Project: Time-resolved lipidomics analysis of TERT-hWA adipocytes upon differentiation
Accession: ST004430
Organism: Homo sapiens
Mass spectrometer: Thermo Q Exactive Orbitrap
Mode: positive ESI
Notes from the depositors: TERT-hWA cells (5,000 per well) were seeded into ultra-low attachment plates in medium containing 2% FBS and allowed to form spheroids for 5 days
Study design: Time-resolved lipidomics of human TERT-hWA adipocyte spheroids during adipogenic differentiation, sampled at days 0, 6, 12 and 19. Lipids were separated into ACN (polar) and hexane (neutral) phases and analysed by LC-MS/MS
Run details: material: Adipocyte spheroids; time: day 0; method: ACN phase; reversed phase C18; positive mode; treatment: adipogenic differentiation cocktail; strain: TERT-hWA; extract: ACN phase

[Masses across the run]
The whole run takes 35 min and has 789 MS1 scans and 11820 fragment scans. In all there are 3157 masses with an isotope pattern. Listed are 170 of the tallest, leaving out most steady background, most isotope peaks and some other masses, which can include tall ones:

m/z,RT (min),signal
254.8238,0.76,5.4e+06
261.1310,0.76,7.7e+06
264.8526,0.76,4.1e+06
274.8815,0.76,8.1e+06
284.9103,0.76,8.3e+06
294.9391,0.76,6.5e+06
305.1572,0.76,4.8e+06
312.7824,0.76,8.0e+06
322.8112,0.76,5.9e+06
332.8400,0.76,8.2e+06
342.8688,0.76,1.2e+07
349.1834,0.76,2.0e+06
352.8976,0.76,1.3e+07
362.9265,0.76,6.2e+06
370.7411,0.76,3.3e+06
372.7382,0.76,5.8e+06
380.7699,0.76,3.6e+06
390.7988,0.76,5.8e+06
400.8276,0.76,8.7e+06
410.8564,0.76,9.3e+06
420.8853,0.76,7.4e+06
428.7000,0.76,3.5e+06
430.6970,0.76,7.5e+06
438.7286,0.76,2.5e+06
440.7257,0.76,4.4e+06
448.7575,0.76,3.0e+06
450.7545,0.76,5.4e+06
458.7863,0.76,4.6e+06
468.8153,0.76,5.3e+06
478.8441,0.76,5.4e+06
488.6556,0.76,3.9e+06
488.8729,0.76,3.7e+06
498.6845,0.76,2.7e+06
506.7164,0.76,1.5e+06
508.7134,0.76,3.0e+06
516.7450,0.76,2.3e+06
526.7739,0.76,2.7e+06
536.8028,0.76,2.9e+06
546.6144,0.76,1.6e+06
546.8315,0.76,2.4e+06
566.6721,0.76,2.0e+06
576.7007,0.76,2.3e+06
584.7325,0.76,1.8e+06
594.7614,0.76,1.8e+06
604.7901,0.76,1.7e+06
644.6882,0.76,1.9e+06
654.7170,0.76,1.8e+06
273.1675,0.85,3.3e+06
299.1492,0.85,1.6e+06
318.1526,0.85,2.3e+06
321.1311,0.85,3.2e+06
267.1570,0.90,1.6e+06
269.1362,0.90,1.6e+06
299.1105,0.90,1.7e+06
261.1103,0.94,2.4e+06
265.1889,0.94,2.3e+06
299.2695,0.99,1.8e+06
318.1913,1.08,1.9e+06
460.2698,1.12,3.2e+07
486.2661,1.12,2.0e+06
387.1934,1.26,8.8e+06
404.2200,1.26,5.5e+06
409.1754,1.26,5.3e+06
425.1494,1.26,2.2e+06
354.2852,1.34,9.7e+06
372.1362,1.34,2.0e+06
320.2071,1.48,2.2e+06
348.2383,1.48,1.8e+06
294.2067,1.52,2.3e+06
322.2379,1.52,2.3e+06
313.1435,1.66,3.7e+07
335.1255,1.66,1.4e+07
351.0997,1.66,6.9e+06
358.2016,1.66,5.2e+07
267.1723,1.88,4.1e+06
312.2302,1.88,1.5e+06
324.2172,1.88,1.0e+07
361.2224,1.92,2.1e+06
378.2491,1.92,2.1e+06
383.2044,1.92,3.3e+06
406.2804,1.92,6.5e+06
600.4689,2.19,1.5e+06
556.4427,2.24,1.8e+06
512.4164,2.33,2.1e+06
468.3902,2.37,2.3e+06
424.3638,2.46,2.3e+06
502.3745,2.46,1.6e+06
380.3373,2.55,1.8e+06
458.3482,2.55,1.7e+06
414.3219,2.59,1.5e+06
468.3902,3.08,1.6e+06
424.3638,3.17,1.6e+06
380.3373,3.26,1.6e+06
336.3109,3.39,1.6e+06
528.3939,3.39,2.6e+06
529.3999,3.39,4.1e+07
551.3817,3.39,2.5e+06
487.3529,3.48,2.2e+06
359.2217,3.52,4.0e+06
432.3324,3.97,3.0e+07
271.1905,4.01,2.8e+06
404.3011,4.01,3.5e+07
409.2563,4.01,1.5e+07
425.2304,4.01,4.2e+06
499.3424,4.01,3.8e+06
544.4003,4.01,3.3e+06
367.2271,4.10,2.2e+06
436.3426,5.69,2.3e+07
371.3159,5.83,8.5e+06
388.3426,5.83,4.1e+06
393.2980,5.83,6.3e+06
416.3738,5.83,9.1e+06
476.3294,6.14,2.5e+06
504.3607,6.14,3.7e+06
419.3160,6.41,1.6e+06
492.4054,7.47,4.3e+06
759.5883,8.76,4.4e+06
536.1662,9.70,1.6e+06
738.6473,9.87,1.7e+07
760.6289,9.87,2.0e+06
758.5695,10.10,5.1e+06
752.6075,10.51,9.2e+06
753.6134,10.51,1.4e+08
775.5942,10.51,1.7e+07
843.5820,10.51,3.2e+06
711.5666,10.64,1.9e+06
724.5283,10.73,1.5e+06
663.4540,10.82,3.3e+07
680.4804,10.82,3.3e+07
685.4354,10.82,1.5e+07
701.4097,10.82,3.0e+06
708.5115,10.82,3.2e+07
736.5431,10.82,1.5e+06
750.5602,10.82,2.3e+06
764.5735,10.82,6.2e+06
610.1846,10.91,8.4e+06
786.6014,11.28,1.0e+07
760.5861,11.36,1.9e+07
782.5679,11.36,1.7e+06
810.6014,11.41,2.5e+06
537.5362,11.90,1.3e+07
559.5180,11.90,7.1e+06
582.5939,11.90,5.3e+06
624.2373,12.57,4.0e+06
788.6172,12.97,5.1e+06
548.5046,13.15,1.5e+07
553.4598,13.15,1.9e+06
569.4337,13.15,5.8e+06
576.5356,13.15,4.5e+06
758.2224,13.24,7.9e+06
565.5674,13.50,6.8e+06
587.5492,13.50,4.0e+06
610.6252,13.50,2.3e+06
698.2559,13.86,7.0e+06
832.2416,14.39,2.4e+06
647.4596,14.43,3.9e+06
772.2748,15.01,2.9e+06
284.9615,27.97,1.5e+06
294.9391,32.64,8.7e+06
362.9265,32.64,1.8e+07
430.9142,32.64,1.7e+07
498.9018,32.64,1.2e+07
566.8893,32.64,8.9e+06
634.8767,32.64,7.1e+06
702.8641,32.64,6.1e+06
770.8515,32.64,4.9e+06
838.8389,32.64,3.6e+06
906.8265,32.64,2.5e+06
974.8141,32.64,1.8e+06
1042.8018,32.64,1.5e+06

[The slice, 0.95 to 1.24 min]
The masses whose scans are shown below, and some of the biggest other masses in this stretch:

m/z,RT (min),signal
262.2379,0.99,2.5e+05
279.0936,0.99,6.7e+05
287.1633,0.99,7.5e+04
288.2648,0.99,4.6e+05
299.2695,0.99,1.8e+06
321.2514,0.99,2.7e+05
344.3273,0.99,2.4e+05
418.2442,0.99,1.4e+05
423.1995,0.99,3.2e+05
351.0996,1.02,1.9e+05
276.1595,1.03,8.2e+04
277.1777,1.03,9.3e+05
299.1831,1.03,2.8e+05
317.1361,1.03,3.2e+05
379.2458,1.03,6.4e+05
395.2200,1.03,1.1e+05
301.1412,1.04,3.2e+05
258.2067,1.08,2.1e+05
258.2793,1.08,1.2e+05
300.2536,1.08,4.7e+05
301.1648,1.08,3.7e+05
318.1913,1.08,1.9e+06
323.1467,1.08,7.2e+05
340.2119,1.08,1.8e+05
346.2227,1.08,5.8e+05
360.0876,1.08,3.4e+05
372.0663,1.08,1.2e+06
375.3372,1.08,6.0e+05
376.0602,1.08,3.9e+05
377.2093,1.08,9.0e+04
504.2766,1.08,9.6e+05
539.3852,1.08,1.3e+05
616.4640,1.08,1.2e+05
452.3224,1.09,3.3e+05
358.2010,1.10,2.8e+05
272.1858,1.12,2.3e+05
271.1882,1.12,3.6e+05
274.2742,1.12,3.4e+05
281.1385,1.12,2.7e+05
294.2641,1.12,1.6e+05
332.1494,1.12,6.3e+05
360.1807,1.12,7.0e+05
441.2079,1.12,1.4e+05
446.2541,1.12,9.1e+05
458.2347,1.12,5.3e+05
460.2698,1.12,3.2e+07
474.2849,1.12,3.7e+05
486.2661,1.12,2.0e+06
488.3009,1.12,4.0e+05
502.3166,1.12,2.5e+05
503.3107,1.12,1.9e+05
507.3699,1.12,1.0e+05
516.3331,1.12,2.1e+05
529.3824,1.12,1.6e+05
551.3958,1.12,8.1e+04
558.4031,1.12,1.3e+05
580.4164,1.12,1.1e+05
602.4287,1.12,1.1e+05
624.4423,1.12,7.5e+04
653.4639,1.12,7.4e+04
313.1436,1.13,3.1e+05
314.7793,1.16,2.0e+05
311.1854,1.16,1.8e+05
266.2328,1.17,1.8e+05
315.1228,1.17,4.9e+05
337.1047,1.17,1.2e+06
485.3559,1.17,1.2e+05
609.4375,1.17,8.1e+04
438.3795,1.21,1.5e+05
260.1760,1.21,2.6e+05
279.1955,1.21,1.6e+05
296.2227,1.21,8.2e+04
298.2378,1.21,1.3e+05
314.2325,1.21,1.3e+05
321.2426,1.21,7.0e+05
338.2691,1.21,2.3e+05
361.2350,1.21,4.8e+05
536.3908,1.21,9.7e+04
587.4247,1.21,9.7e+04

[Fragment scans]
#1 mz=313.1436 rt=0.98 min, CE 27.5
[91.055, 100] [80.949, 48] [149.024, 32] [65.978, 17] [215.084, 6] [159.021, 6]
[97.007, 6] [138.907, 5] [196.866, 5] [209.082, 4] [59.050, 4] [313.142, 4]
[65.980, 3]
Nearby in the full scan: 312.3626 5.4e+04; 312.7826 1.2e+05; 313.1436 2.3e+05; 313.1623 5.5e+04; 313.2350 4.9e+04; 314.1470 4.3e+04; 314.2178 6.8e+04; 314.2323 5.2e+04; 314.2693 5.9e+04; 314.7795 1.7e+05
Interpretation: Tentatively Benzyl butyl phthalate, CCCCOC(=O)c1ccccc1C(=O)OCc1ccccc1 or a related isomer (C19H20O4, [M+H]+). Class: Benzene and substituted derivatives. This scan alone may not settle the call. The spectrum may be mixed.
Fragment ions: m/z 91.055 C7H7+ | m/z 149.024 C8H5O3+ | m/z 209.082 C11H13O4+ | m/z 313.142 C19H21O4+ precursor
Structure candidates for C19H20O4 [M+H]+, most likely first: 0.35 Benzyl butyl phthalate, CCCCOC(=O)c1ccccc1C(=O)OCc1ccccc1 | 0.65 other

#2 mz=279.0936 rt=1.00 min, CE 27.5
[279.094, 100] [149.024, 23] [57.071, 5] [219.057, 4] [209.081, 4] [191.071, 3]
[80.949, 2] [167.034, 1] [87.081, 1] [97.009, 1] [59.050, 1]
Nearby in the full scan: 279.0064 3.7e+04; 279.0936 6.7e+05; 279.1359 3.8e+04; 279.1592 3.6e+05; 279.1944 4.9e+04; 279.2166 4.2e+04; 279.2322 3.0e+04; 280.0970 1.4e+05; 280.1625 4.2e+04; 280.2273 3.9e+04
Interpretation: Tentative composition C18H16OP+.

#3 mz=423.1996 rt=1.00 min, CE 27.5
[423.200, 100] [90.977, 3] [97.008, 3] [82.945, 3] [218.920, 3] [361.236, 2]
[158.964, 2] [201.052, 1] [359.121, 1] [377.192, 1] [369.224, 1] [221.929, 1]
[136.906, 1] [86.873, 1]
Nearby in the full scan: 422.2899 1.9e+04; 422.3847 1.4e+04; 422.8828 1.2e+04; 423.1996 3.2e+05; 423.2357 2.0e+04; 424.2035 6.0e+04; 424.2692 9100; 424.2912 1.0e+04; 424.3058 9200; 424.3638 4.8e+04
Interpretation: Tentative composition C17H36KO9+. This ion alone may not settle the call.

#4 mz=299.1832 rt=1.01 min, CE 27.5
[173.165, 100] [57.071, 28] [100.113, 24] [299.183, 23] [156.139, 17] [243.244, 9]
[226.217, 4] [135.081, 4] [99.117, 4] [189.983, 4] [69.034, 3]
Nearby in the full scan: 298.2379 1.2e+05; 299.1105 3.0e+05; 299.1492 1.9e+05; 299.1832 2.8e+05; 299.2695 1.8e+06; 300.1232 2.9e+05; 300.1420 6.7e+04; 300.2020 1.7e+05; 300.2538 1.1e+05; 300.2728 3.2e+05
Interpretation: Ranked ion formulas (unconfirmed): C12H23N6O3+, score 0.55. Top candidate: [M+H]+ of C12H22N6O3. Assuming C12H23N6O3+: peaks explained: 173.165 C9H21N2O+, 156.139 C9H18NO+, 100.113 C6H14N+, 99.117 C7H15+, 57.071 C4H9+. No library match. The spectrum may be mixed.

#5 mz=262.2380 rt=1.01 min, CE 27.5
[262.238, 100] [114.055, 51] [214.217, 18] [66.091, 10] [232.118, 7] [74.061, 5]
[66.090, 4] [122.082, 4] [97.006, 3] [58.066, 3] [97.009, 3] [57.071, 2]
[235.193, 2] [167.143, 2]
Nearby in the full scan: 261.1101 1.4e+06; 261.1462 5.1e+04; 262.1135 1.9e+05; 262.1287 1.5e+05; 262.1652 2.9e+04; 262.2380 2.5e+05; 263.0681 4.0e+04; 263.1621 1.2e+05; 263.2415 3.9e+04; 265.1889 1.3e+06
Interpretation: Tentative composition C14H32NO3+. The spectrum may be mixed.

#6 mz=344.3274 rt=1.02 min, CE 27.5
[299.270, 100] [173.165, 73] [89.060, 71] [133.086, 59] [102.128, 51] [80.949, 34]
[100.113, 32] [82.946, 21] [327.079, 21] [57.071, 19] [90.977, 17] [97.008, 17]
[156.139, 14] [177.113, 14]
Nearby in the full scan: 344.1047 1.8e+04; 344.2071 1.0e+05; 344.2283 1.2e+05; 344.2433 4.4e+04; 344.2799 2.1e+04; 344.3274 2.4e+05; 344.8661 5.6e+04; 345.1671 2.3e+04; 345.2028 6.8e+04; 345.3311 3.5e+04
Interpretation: Mass differences fit C2H7N to 299.270. By mass alone: 173.165 C9H21N2O+, 156.139 C9H18NO+, 133.086 C6H13O3+, 102.128 C6H16N+, 100.113 C6H14N+, 89.060 C4H9O2+. Commonly read as 133.086 (polyethylene glycol unit), 89.060 (polyethylene glycol unit), though other structures fit. No formula scored well. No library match. The spectrum may be mixed.

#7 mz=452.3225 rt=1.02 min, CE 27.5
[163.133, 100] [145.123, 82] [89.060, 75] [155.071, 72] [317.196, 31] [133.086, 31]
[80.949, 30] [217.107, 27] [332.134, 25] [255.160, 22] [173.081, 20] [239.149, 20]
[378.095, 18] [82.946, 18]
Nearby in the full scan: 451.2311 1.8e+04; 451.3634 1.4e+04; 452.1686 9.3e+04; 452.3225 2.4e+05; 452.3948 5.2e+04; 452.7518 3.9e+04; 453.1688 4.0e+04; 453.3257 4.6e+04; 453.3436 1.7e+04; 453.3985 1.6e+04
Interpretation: [M+NH4]+ of C22H42O8; probably Bis[2-(2-butoxyethoxy)ethyl] hexandioate, CCCCOCCOCCOC(=O)CCCCC(=O)OCCOCCOCCCC or a near isomer.
Fragment ions: m/z 89.060 C4H9O2+ | m/z 133.086 C6H13O3+ | m/z 145.123 C8H17O2+ | m/z 155.071 C8H11O3+ | m/z 163.133 C8H19O3+ | m/z 173.081 C8H13O4+ | m/z 217.107 C10H17O5+ | m/z 239.149 C10H23O6+
Structure candidates for C22H42O8 [M+NH4]+, most likely first: 0.38 Bis[2-(2-butoxyethoxy)ethyl] hexandioate, CCCCOCCOCCOC(=O)CCCCC(=O)OCCOCCOCCCC | 0.62 other

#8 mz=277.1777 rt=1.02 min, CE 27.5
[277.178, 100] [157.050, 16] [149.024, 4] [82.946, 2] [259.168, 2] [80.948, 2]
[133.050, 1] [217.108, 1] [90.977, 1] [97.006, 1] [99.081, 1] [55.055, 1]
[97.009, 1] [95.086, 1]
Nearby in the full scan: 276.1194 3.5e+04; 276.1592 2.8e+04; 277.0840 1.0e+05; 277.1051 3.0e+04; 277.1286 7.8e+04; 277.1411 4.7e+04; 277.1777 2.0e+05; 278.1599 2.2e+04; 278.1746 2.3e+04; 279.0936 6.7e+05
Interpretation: Ion formula C15H26NaO3+; adduct and structure open. This ion alone may not settle the call. The spectrum may be mixed.

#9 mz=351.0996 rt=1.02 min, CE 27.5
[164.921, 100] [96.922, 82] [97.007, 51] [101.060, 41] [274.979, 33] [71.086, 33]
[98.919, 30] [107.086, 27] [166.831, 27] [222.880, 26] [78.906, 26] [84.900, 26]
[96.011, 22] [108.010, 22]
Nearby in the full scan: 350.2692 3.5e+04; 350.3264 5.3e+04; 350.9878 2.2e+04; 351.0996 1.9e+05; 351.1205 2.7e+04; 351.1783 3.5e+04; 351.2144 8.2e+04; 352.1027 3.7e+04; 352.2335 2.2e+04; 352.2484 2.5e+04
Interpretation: Ion formula C19H20KO4+; adduct and structure open. This ion alone may not settle the call. The spectrum may be mixed.

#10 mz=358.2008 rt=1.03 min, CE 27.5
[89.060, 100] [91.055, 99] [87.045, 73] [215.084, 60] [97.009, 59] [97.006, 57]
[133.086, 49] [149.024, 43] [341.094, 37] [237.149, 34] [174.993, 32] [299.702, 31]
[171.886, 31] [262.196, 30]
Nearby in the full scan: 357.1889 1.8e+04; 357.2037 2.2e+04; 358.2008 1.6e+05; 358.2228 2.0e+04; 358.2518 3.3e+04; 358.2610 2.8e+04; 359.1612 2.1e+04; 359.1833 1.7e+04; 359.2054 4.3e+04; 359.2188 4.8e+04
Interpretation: Tentative composition C21H28NO4+. This scan alone may not settle the call.
Fragment ions: m/z 87.045 C4H7O2+ | m/z 91.055 C7H7+ | m/z 149.024 C8H5O3+ | m/z 237.149 C14H21O3+

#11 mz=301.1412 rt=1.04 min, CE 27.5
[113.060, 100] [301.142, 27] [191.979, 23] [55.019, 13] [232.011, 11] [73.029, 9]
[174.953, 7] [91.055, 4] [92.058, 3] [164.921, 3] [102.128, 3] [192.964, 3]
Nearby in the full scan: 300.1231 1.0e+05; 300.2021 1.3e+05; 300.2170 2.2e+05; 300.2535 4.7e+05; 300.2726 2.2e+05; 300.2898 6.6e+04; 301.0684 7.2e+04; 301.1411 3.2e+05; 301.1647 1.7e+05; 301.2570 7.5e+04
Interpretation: Tentative composition C16H22NaO4+. This scan alone may not settle the call. The spectrum may be mixed.
Fragment ions: m/z 55.019 C3H3O+ | m/z 73.029 C3H5O2+ | m/z 91.055 C7H7+ | m/z 113.060 C6H9O2+ | m/z 301.142 C16H22NaO4+ precursor

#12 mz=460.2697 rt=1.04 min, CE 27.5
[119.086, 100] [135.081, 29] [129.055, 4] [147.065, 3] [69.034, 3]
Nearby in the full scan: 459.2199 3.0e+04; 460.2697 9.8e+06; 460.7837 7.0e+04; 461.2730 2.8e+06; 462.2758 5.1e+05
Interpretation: Precursor ion composition C26H38NO6+; no structure assigned.
Fragment ions: m/z 119.086 C9H11+ | m/z 135.081 C9H11O+

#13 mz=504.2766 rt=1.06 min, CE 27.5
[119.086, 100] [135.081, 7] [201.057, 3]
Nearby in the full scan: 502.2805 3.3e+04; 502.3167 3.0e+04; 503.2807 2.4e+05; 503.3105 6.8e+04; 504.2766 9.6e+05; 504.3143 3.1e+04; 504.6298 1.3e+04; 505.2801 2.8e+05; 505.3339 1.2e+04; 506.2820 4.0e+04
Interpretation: By mass alone: 135.081 C9H11O+, 119.086 C9H11+. No formula scored well. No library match.

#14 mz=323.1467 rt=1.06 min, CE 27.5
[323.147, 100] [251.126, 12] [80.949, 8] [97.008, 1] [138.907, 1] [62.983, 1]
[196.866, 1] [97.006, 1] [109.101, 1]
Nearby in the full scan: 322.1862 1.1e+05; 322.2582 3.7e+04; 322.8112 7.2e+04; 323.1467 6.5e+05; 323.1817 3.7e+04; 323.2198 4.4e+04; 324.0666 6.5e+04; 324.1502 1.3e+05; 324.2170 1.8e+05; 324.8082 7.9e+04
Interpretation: Ion C15H24NaO6+, likely [M+Na]+ of C15H24O6; structure open. This ion alone may not settle the call.
Fragment ions: m/z 109.101 C8H13+ | m/z 251.126 C12H20NaO4+ | m/z 323.147 C15H24NaO6+ precursor

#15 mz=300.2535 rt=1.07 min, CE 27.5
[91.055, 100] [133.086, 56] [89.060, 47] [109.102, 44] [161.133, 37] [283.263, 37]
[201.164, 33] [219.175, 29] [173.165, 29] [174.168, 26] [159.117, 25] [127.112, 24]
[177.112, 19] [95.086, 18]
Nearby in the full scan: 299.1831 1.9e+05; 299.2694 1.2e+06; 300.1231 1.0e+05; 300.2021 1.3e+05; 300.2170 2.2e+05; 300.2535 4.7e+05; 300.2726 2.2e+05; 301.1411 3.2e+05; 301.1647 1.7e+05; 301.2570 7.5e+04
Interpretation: Tentative composition C17H34NO3+. The call may need more than this one scan. The spectrum may be mixed.
Fragment ions: m/z 91.055 C7H7+ | m/z 95.086 C7H11+ | m/z 109.102 C8H13+ | m/z 127.112 C8H15O+ | m/z 159.117 C12H15+ | m/z 161.133 C12H17+ | m/z 201.164 C15H21+ | m/z 219.175 C15H23O+

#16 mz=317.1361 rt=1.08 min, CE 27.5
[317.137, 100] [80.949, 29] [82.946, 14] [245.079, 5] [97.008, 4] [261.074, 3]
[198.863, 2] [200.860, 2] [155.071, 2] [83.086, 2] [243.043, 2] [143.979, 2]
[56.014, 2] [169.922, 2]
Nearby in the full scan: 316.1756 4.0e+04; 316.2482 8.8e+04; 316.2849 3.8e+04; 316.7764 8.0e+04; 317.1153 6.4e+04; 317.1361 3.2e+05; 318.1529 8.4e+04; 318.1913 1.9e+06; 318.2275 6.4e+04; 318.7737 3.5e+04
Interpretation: Mass differences fit C4H8 to 261.074. By mass alone: 155.071 C8H11O3+. No formula scored well. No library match.

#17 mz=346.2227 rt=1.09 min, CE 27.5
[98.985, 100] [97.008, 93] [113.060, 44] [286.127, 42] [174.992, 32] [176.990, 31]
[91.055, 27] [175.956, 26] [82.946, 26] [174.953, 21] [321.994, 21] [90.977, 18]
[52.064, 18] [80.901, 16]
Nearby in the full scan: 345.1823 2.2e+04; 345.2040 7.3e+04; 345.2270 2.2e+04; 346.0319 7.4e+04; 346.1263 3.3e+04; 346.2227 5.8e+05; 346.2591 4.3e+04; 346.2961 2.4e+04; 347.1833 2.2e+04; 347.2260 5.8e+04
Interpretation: By mass alone: 113.060 C6H9O2+, 91.055 C7H7+. Commonly read as 91.055 (benzyl or tropylium), though other structures fit. No formula scored well. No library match.

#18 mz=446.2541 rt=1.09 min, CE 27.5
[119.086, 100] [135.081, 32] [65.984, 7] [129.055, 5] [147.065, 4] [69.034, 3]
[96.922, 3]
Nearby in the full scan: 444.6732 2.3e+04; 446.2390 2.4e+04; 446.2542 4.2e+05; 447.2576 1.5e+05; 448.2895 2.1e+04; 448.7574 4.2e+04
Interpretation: Ion formula C25H36NO6+; adduct and structure open.
Fragment ions: m/z 119.086 C9H11+ | m/z 129.055 C6H9O3+ | m/z 135.081 C9H11O+

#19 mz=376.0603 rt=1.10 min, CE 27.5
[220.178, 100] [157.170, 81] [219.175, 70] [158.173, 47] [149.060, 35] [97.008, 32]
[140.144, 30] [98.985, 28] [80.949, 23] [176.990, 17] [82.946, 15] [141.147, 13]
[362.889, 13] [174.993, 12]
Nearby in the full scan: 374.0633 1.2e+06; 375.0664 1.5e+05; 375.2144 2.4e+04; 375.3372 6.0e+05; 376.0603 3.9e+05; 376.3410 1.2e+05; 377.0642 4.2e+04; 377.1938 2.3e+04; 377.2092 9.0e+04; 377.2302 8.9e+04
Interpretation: By mass alone: 157.170 C9H21N2+, 140.144 C9H18N+. No formula scored well. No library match.

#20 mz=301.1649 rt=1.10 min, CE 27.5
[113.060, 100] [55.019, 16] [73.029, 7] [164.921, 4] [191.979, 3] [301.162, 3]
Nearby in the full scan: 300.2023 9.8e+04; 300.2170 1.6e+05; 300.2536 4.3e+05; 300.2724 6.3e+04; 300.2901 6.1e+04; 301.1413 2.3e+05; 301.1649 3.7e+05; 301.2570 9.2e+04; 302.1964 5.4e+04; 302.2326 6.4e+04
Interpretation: Comes out with scan 14, and together they fit one molecule, C15H24O6, as [M+Na]+ there and [M+H]+ here. The ion is then C15H25O6+.
Fragment ions: m/z 55.019 C3H3O+ | m/z 73.029 C3H5O2+ | m/z 113.060 C6H9O2+ | m/z 301.162 C15H25O6+ precursor

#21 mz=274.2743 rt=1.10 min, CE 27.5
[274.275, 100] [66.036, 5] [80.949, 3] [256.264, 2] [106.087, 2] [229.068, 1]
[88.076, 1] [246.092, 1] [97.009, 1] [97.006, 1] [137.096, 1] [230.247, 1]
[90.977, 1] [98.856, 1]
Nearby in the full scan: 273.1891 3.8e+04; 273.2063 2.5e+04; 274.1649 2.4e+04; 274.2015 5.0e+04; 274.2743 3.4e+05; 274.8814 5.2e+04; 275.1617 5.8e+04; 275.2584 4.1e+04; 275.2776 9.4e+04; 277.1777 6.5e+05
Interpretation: Tentative composition C16H36NO2+.

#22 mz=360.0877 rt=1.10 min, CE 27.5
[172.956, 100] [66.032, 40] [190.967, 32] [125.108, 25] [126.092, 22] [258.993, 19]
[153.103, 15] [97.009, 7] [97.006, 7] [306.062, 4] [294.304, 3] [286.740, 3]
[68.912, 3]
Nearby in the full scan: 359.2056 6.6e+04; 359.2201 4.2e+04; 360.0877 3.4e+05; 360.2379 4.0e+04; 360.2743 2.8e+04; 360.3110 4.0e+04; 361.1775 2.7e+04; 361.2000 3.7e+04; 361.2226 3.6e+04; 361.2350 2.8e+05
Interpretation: By mass alone: 153.103 C8H13N2O+, 126.092 C7H12NO+, 125.108 C7H13N2+. No formula scored well. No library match.

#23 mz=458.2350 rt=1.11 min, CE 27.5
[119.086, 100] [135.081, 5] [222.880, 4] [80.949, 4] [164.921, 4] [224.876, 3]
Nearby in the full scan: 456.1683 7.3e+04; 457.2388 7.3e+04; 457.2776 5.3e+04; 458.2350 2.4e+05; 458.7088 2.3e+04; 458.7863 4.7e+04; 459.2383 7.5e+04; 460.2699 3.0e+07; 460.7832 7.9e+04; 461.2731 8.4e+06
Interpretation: By mass alone: 135.081 C9H11O+, 119.086 C9H11+. No formula scored well. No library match.

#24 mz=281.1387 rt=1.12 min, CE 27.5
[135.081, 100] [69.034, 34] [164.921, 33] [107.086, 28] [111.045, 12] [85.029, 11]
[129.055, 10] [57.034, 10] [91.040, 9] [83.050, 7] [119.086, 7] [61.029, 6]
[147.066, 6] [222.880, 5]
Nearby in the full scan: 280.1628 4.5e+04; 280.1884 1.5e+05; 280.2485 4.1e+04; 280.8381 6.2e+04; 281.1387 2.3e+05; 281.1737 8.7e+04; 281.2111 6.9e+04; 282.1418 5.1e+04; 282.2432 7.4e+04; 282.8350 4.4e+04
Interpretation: Ion formula C15H21O5+; adduct and structure open.
Fragment ions: m/z 57.034 C3H5O+ | m/z 61.029 C2H5O2+ | m/z 69.034 C4H5O+ | m/z 83.050 C5H7O+ | m/z 85.029 C4H5O2+ | m/z 91.040 C3H7O3+ | m/z 107.086 C8H11+ | m/z 111.045 C6H7O2+ | m/z 119.086 C9H11+ | m/z 129.055 C6H9O3+ | m/z 135.081 C9H11O+ | m/z 147.066 C6H11O4+
Structure candidates for C15H22O6 [M+H-H2O]+, most likely first: 0.27 Cc1ccc(C2OC(CO)C(O)C(C(O)CO)O2)cc1C | 0.09 Cc1ccc(C2OCC(O)C(C(O)C(O)CO)O2)cc1C | 0.07 Cc1ccc(C2OCC(O)C(C(O)C(O)CO)O2)c(C)c1 | 0.57 other

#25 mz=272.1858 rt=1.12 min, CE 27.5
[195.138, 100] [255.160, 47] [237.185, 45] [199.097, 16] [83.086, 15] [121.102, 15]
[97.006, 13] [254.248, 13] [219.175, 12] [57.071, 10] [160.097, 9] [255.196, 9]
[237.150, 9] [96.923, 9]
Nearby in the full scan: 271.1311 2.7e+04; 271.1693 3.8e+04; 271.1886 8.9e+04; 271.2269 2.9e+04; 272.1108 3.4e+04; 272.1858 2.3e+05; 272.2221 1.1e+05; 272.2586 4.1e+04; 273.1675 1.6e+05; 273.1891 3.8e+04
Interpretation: Mass differences fit NH3 to 255.160. By mass alone: 160.097 C7H14NO3+, 121.102 C9H13+. No formula scored well. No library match.

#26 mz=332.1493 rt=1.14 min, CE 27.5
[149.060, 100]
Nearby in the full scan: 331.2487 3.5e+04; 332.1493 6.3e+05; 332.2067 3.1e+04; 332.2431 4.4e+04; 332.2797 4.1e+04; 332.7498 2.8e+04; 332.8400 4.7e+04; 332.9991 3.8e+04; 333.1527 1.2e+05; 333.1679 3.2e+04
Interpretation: Best structure, with high confidence: Diethylene glycol dibenzoate, O=C(OCCOCCOC(=O)c1ccccc1)c1ccccc1 (C18H18O5, [M+NH4]+).
Fragment ions: m/z 149.060 C9H9O2+
Structure candidates for C18H18O5 [M+NH4]+, most likely first: 0.93 Diethylene glycol dibenzoate, O=C(OCCOCCOC(=O)c1ccccc1)c1ccccc1 | 0.07 other

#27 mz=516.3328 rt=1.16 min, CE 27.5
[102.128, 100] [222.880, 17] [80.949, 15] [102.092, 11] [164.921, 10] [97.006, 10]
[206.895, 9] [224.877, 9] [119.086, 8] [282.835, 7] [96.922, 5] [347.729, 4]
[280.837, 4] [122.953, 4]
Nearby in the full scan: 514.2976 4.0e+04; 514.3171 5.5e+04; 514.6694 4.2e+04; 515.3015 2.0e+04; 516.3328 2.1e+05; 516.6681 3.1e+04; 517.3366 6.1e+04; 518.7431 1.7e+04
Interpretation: By mass alone: 119.086 C9H11+, 102.128 C6H16N+, 102.092 C5H12NO+. Ranked ion formulas (unconfirmed): C30H46NO6+, score 0.12. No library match.

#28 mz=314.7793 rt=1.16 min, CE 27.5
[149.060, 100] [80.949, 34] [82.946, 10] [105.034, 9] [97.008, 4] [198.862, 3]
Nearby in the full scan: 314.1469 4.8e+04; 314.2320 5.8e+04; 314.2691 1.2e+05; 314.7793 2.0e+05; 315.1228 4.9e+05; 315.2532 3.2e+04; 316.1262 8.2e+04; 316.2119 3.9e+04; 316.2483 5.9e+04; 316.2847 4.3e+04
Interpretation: Likely inorganic or metal-containing ion. The spectrum may be mixed.

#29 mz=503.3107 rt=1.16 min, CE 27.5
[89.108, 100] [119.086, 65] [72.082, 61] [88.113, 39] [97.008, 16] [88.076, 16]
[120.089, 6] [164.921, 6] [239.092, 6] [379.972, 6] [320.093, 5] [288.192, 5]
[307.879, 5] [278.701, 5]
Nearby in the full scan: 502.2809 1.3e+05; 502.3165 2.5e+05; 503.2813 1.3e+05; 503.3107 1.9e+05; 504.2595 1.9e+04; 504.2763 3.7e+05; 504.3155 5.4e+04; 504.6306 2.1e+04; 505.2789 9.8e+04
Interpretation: By mass alone: 119.086 C9H11+, 89.108 C4H13N2+, 88.113 C5H14N+, 88.076 C4H10NO+. No formula scored well. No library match.

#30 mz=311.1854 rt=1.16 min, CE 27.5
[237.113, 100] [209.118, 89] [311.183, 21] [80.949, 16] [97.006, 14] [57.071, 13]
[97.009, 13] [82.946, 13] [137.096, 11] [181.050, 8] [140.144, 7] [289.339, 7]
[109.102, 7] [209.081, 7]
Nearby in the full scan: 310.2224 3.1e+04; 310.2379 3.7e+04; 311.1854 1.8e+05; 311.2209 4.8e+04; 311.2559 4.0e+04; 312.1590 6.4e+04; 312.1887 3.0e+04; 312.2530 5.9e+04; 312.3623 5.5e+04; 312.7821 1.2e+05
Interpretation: Ion C17H27O5+, likely [M+H]+ of C17H26O5; structure open. This scan alone may not settle the call.
Fragment ions: m/z 57.071 C4H9+ | m/z 109.102 C8H13+ | m/z 137.096 C9H13O+ | m/z 181.050 C9H9O4+ | m/z 209.081 C11H13O4+ | m/z 209.118 C12H17O3+ | m/z 237.113 C13H17O4+ | m/z 311.183 C17H27O5+ precursor

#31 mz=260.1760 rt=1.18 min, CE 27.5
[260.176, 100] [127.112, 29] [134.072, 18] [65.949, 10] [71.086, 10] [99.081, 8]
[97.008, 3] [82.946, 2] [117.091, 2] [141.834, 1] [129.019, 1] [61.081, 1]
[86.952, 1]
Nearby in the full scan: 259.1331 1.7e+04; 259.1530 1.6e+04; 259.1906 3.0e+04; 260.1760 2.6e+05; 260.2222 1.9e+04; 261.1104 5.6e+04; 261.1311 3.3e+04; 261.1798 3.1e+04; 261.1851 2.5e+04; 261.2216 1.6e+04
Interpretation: By mass alone: 134.072 C7H8N3+, 127.112 C8H15O+, 99.081 C6H11O+. No formula scored well. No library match.

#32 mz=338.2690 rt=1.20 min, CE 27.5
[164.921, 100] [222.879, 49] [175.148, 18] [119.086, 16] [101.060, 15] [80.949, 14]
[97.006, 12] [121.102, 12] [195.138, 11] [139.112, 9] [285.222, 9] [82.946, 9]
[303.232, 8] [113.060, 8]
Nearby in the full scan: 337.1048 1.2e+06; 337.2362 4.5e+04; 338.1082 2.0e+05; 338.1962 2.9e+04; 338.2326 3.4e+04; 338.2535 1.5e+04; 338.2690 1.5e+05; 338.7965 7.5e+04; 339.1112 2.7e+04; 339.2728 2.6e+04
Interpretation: Ion formula C20H36NO3+; adduct and structure open. This ion alone may not settle the call. Some main peaks are unassigned, so the spectrum may be mixed. The spectrum may be mixed.

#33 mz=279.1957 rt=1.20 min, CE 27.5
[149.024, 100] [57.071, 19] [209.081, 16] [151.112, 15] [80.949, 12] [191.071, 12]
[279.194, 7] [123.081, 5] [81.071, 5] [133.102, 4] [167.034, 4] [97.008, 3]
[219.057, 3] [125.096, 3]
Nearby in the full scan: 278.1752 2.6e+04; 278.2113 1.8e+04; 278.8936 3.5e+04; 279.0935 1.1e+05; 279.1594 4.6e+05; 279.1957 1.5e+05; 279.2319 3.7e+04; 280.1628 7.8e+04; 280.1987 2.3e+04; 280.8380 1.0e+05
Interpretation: Ion formula C17H27O3+; adduct and structure open. The spectrum may be mixed.

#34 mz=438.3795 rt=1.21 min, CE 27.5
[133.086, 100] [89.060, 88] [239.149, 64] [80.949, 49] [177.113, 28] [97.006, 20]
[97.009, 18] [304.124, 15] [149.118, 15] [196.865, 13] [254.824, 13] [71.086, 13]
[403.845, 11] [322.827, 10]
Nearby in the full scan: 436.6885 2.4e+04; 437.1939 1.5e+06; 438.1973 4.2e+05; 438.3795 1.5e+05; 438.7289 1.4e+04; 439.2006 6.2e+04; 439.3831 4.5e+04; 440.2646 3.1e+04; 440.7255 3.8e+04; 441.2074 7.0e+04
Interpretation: Ion C23H52NO6+, likely [M+NH4]+ of C23H48O6; structure open. Class: Organooxygen compounds. This scan alone may not settle the call. The spectrum may be mixed.
Fragment ions: m/z 71.086 C5H11+ | m/z 149.118 C7H17O3+ | m/z 239.149 C10H23O6+
Structure candidates for C23H48O6 [M+NH4]+, most likely first: 0.19 2-[2-[2-[2-(2-tridecoxyethoxy)ethoxy]ethoxy]ethoxy]ethanol, CCCCCCCCCCCCCOCCOCCOCCOCCOCCO | 0.06 CCCCCCCCCCCC(C)OCCOCCOCCOCCOCCO (in silico) | 0.75 other

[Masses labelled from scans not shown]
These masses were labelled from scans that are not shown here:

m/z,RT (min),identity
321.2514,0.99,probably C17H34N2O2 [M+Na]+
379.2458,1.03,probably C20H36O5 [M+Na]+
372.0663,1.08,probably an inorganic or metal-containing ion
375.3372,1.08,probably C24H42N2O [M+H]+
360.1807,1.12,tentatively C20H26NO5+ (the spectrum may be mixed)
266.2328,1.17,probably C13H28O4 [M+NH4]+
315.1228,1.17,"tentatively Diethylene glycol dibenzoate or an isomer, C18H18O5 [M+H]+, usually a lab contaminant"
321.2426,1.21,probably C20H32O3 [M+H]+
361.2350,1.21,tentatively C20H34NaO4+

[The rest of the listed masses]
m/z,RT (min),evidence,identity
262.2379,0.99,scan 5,tentatively C14H32NO3+ (the spectrum may be mixed)
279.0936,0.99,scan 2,tentatively C18H16OP+
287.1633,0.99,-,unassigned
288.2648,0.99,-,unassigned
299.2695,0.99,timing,probably [M+H]+ of the molecule that gives 321.2514 (C17H34N2O2)
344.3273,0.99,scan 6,unassigned
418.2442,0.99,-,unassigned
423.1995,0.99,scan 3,tentatively C17H36KO9+
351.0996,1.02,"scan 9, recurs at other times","probably C19H20KO4+ (the spectrum may be mixed) (perhaps background, or a peak's tail)"
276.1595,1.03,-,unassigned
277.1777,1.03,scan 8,probably C15H26NaO3+ (the spectrum may be mixed)
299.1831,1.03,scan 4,unassigned
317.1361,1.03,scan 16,unassigned
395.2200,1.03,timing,probably [M+K]+ of the molecule that gives 379.2458 (C20H36O5)
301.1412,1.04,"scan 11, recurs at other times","tentatively C16H22NaO4+ (the spectrum may be mixed) (perhaps background, or a peak's tail)"
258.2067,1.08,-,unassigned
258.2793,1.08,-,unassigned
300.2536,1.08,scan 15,tentatively C17H34NO3+ (the spectrum may be mixed)
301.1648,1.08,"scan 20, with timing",probably [M+H]+ of the molecule that gives 323.1467 (C15H24O6)
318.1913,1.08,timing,probably [M+NH4]+ of the molecule that gives 323.1467 (C15H24O6)
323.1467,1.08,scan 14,probably C15H24O6 [M+Na]+
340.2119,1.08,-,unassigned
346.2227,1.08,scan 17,unassigned
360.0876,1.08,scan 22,unassigned
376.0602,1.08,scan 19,unassigned
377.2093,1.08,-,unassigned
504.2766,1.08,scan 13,unassigned
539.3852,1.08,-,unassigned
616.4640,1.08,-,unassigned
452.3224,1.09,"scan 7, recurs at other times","likely Bis[2-(2-butoxyethoxy)ethyl] hexandioate or an isomer, C22H42O8 [M+NH4]+, usually a lab contaminant (perhaps background, or a peak's tail)"
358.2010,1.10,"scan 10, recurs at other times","tentatively C21H28NO4+ (perhaps background, or a peak's tail)"
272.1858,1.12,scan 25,unassigned
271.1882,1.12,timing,probably [M+Na]+ of the molecule that gives 266.2328 (C13H28O4)
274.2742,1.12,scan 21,tentatively C16H36NO2+
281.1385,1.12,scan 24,C15H21O5+
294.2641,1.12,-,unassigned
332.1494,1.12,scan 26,"Diethylene glycol dibenzoate, C18H18O5 [M+NH4]+, usually a lab contaminant"
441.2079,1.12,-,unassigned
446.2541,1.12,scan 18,C25H36NO6+
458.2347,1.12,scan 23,unassigned
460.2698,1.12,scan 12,C26H38NO6+
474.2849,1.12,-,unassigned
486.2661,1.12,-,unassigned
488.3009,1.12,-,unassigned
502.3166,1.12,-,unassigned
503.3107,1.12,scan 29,unassigned
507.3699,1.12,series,"likely a PEG-type polymer or detergent, one of a series with steps of C2H4O"
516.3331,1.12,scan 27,unassigned
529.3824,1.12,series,"likely a PEG-type polymer or detergent, one of a series with steps of C2H4O"
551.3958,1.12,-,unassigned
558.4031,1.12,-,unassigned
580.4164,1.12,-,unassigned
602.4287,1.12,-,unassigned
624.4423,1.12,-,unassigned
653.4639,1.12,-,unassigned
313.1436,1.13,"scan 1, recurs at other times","tentatively Benzyl butyl phthalate or an isomer, C19H20O4 [M+H]+ (the spectrum may be mixed), usually a lab contaminant (perhaps background, or a peak's tail)"
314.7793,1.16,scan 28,probably an inorganic or metal-containing ion
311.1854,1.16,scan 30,probably C17H26O5 [M+H]+
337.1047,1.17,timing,"probably [M+Na]+ of the molecule that gives 315.1228 (tentatively Diethylene glycol dibenzoate or an isomer), usually a lab contaminant"
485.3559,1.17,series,"likely a PEG-type polymer or detergent, one of a series with steps of C2H4O"
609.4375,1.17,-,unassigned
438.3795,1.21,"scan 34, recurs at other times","probably C23H48O6 [M+NH4]+ (the spectrum may be mixed) (perhaps background, or a peak's tail)"
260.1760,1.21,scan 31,unassigned
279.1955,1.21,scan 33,probably C17H27O3+ (the spectrum may be mixed)
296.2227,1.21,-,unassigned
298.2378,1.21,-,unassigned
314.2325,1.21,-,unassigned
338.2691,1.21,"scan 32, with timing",probably [M+NH4]+ of the molecule that gives 321.2426 (C20H32O3)
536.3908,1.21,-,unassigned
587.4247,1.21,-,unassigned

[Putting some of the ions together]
- At 0.99 min, 2 masses probably come from one molecule, C17H34N2O2: 321.2514 [M+Na]+ and 299.2695 [M+H]+.
- At 1.03 min, 2 masses probably come from one molecule, C20H36O5: 379.2458 [M+Na]+ and 395.2200 [M+K]+.
- At 1.08 min, 3 masses probably come from one molecule, C15H24O6: 323.1467 [M+Na]+, 301.1648 [M+H]+ and 318.1913 [M+NH4]+.
- At 1.17 min, 2 masses probably come from one molecule, tentatively Diethylene glycol dibenzoate or an isomer (C18H18O5), usually a lab contaminant: 315.1228 [M+H]+ and 337.1047 [M+Na]+.
- At 1.17 min, 2 masses probably come from one molecule, C13H28O4: 266.2328 [M+NH4]+ and 271.1882 [M+Na]+.
- At 1.21 min, 2 masses probably come from one molecule, C20H32O3: 321.2426 [M+H]+ and 338.2691 [M+NH4]+.